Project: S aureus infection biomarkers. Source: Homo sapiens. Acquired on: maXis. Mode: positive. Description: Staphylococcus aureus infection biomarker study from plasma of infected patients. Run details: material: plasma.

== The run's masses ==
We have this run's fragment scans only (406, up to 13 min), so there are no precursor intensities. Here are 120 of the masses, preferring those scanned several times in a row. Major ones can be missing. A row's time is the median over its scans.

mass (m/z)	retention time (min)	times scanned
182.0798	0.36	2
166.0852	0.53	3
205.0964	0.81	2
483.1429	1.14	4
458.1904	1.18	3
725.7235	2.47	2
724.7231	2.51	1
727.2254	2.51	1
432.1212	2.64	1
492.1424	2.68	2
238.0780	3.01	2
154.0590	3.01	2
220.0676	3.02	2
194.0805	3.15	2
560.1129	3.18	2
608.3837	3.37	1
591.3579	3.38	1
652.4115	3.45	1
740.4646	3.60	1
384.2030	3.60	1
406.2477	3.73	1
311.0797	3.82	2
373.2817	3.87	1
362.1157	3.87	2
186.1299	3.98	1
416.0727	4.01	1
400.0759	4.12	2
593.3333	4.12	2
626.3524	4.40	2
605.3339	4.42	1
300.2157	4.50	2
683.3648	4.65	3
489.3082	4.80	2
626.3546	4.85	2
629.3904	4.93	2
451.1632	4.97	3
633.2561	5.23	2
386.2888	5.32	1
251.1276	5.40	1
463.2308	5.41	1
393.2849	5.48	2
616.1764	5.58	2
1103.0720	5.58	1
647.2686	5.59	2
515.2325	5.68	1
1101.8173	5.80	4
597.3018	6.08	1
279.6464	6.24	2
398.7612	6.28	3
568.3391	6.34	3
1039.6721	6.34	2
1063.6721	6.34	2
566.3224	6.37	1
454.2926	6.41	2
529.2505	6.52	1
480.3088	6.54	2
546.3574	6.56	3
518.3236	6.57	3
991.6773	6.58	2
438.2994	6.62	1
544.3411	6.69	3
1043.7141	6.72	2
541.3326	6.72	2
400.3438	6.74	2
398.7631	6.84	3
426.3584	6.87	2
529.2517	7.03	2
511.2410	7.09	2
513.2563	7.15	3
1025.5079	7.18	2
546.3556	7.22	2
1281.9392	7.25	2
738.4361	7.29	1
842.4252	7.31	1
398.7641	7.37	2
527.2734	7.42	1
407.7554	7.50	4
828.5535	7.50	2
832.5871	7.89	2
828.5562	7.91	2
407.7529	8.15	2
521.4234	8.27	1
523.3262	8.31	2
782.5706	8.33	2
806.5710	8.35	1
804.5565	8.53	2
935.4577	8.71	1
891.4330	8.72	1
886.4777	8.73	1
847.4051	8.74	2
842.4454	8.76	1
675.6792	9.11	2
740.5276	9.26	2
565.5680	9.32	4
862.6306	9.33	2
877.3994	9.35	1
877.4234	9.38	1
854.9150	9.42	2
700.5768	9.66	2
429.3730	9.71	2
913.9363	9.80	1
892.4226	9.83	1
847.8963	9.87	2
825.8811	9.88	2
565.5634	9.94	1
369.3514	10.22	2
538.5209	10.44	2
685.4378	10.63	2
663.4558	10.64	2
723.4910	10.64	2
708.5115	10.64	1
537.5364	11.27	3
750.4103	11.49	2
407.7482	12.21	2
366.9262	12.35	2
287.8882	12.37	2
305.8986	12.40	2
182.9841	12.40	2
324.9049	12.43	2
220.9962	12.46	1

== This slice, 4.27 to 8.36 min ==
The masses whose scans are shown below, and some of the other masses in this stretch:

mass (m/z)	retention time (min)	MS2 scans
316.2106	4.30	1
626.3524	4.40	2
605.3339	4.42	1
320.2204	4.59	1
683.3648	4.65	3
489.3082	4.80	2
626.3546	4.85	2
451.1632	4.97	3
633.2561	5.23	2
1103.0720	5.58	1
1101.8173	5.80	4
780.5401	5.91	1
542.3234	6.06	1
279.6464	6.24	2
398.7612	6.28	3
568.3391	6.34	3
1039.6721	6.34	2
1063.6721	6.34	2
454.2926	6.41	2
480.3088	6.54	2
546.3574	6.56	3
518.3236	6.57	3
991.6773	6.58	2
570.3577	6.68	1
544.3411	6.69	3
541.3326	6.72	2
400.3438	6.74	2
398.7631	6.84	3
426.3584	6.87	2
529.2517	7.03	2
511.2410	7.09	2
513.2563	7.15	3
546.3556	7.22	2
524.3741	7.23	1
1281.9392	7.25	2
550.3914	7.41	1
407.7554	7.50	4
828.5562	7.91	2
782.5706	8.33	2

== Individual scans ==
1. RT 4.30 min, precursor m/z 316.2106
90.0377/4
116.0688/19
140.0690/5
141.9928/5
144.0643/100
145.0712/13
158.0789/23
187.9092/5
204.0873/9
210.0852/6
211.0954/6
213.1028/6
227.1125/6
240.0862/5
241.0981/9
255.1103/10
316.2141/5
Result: Likely formula C16H29NO5 ([M+H]+, ion C16H30NO5+). Estimated probability 0.72. Class: Carboxylic acids and derivatives.
Peak formulas, by exact mass: 316.2141: C16H30NO5+ (precursor); 204.0873: C8H14NO5+ (loss of C8H16); 158.0789: C7H12NO3+ (loss of C9H18O2); 144.0643: C6H10NO3+ (loss of C10H20O2); 140.0690: C7H10NO2+ (loss of C9H20O3); 116.0688: C5H10NO2+

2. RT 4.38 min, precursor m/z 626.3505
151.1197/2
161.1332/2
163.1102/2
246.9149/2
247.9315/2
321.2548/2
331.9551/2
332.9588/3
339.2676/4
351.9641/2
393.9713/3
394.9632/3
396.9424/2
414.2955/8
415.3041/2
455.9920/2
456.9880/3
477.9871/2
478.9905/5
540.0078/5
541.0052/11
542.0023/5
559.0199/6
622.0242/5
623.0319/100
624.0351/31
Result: The ion is C32H52NO11+. Much of the strong signal is not assigned to this ion.

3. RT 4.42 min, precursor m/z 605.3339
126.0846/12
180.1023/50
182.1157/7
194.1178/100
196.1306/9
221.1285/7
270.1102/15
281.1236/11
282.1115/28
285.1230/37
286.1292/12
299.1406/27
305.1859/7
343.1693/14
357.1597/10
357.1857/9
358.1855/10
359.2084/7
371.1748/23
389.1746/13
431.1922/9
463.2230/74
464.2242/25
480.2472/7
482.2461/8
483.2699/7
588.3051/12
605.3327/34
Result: Likely formula C34H44N4O6 ([M+H]+, ion C34H45N4O6+). A better scan would help confirm this. Estimated probability 0.71.
Peak formulas, by exact mass: 605.3327: C34H45N4O6+ (precursor); 588.3051: C34H42N3O6+ (loss of NH3); 482.2461: C28H36NO6+ (loss of C6H9N3); 389.1746: C25H25O4+; 371.1748: C24H23N2O2+; 357.1857: C25H25O2+; 357.1597: C23H21N2O2+; 343.1693: C24H23O2+; 282.1115: C17H16NO3+; 281.1236: C12H17N4O4+; 221.1285: C12H17N2O2+; 194.1178: C11H16NO2+; 182.1157: C10H16NO2+; 180.1023: C10H14NO2+

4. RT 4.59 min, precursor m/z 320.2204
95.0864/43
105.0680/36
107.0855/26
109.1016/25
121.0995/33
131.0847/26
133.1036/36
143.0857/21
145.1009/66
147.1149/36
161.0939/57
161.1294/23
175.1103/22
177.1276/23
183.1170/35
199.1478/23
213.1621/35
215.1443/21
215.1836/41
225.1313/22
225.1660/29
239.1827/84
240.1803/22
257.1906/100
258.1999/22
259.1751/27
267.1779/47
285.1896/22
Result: Fragments with one fitting formula: 109.1016 C8H13+, 95.0864 C7H11+. No confident formula. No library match.

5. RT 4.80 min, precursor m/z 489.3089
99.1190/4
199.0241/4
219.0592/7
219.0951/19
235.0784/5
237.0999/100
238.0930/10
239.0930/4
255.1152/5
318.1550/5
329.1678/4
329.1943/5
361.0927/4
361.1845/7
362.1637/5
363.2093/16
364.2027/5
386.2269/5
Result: Likely formula C25H42ClNO5 ([M+NH4]+, ion C25H46ClN2O5+). Estimated probability 0.73.
Peak formulas, by exact mass: 386.2269: C24H33ClNO+; 363.2093: C22H32ClO2+; 361.1845: C17H30ClN2O4+ (loss of C8H16O); 329.1943: C17H30ClN2O2+ (loss of C8H16O3); 199.0241: C8H8ClN2O2+
Ranked candidates for C25H42ClNO5 [M+NH4]+: Luquilloamide G, CC(=O)OC1C(C)C(C)(O)C(C(=CCl)CCNC(=O)CCCCC(C)(C)C)C(=O)C1(C)C: 39%; not listed: 61%

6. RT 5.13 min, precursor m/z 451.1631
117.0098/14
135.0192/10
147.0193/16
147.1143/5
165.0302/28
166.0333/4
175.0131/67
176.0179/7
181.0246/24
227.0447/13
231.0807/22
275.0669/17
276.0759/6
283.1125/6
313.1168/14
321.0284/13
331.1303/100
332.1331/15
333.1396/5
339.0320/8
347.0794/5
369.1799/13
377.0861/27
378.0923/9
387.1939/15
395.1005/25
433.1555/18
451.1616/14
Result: Ion formula probably C19H33O8P2+. Estimated probability 0.61.
Peak formulas, by exact mass: 451.1616: C19H33O8P2+ (precursor); 433.1555: C19H31O7P2+ (loss of H2O); 395.1005: C15H25O8P2+ (loss of C4H8); 377.0861: C15H23O7P2+ (loss of C4H10O); 369.1799: C19H30O5P+ (loss of H3O3P); 347.0794: C14H21O6P2+ (loss of C5H12O2); 333.1396: C15H27O4P2+ (loss of C4H6O4); 321.0284: C11H15O7P2+ (loss of C8H18O); 313.1168: C15H22O5P+ (loss of C4H11O3P); 231.0807: C17H11O+; 227.0447: C10H12O4P+; 181.0246: C5H10O5P+; 175.0131: C6H8O4P+; 165.0302: C5H10O4P+; 147.1143: C11H15+; 147.0193: C5H8O3P+; 135.0192: C4H8O3P+

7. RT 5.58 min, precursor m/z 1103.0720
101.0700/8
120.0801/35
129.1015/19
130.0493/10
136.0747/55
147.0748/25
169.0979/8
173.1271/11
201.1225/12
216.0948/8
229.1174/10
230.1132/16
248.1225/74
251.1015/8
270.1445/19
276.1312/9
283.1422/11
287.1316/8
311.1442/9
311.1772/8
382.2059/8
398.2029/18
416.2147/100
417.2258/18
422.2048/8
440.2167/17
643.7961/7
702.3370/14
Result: Fragments with one fitting formula: 101.0700 C4H9N2O+. No confident formula. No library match.

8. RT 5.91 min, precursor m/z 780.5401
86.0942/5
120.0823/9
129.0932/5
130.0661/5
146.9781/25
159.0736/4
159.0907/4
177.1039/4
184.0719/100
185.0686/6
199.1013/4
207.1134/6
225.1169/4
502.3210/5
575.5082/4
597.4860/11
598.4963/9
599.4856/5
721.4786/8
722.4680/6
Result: Ion formula probably C42H80NNaO8P+. Estimated probability 0.64.
Peak formulas, by exact mass: 722.4680: C38H70NNaO8P+ (loss of C4H10); 721.4786: C39H71NaO8P+ (loss of C3H9N); 130.0661: C9H8N+; 86.0942: C5H12N+

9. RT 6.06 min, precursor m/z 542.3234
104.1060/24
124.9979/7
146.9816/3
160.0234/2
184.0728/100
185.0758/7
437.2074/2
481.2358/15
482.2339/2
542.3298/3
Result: Probably LPC 20:5, C28H48NO7P, as [M+H]+. Estimated probability 0.81.
Peak formulas, by exact mass: 124.9979: C2H6O4P+; 104.1060: C5H14NO+

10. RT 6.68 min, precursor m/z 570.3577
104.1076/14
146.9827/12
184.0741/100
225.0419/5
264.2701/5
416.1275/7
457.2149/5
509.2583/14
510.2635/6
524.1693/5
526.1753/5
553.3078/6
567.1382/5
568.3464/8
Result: Likely formula C30H52NO7P ([M+H]+, ion C30H53NO7P+). Estimated probability 0.79. Class: Glycerophospholipids.
Peak formulas, by exact mass: 264.2701: C18H34N+; 146.9827: C4H4O4P+; 104.1076: C5H14NO+

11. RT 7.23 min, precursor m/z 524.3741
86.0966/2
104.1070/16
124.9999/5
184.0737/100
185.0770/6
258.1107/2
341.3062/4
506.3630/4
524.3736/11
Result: lysophosphatidylcholine; LPC 18:0; C26H54NO7P; [M+H]+.
Peak formulas, by exact mass: 524.3736: C26H55NO7P+ (precursor); 124.9999: C2H6O4P+; 104.1070: C5H14NO+

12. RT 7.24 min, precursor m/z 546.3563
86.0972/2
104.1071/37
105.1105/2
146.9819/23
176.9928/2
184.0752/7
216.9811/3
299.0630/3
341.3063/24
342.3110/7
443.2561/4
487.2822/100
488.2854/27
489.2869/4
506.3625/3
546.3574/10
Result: Comes out with scan 11, and together they fit one molecule, C26H54NO7P, as [M+H]+ there and [M+Na]+ here. A weak lead: LPC 18:0, C26H54NO7P, [M+Na]+. Estimated probability 0.59.
Peak formulas, by exact mass: 487.2822: C23H45NaO7P+ (loss of C3H9N); 184.0752: C12H10NO+; 104.1071: C5H14NO+

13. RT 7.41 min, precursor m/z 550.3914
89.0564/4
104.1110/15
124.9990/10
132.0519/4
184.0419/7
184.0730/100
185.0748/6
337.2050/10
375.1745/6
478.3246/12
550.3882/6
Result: Probably LPC 20:1, C28H56NO7P, as [M+H]+. A better scan would help confirm this. Estimated probability 0.88.
Peak formulas, by exact mass: 550.3882: C28H57NO7P+ (precursor); 478.3246: C24H49NO6P+ (loss of C4H8O); 124.9990: C2H6O4P+

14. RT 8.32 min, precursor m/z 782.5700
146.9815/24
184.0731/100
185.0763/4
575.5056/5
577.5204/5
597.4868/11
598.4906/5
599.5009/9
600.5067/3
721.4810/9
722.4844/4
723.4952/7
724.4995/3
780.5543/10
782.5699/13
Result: Ion formula probably C42H82NNaO8P+. Estimated probability 0.86. Class: Glycerophospholipids.
Peak formulas, by exact mass: 782.5699: C42H82NNaO8P+ (precursor); 723.4952: C39H73NaO8P+ (loss of C3H9N); 575.5056: C37H67O4+; 146.9815: C2H5NaO4P+

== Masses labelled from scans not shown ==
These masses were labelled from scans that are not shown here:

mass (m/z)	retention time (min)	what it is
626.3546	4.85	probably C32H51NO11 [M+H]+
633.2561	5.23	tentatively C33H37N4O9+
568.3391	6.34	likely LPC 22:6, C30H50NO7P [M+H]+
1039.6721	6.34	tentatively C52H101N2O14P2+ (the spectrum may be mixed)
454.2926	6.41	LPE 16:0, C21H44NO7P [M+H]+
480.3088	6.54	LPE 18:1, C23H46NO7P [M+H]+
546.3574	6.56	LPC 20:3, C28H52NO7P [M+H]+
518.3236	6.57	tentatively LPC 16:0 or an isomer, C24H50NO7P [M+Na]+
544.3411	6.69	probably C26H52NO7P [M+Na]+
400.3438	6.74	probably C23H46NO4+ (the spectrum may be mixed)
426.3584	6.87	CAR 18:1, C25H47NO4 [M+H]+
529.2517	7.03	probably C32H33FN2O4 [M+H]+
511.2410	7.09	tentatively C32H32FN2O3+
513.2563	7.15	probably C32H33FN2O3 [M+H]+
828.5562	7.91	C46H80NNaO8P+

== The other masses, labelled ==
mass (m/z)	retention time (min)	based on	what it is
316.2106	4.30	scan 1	probably C16H29NO5 [M+H]+
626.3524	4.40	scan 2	probably C32H52NO11+ (the spectrum may be mixed)
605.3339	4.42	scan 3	probably C34H44N4O6 [M+H]+
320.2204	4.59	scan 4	unknown
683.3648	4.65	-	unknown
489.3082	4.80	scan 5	probably C25H42ClNO5 [M+NH4]+
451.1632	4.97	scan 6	tentatively C19H33O8P2+
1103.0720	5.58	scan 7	unknown
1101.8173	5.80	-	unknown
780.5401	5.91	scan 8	tentatively C42H80NNaO8P+
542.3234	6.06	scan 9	likely LPC 20:5, C28H48NO7P [M+H]+
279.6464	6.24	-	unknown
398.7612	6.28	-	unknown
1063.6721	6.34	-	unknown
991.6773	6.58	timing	probably [2M+H]+ of the molecule that gives 518.3236 (tentatively LPC 16:0 or an isomer)
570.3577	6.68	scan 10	probably C30H52NO7P [M+H]+
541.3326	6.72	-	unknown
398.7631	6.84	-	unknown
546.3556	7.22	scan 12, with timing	probably [M+Na]+ of the molecule that gives 524.3741 (LPC 18:0)
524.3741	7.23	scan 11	LPC 18:0, C26H54NO7P [M+H]+
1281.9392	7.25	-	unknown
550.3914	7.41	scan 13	likely LPC 20:1, C28H56NO7P [M+H]+
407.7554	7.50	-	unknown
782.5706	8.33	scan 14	tentatively C42H82NNaO8P+

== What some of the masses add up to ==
- At 6.57 min, 2 masses probably come from one molecule, tentatively LPC 16:0 or an isomer (C24H50NO7P): 518.3236 [M+Na]+ and 991.6773 [2M+H]+.
- At 7.23 min, 2 masses probably come from one molecule, LPC 18:0 (C26H54NO7P): 524.3741 [M+H]+ and 546.3556 [M+Na]+.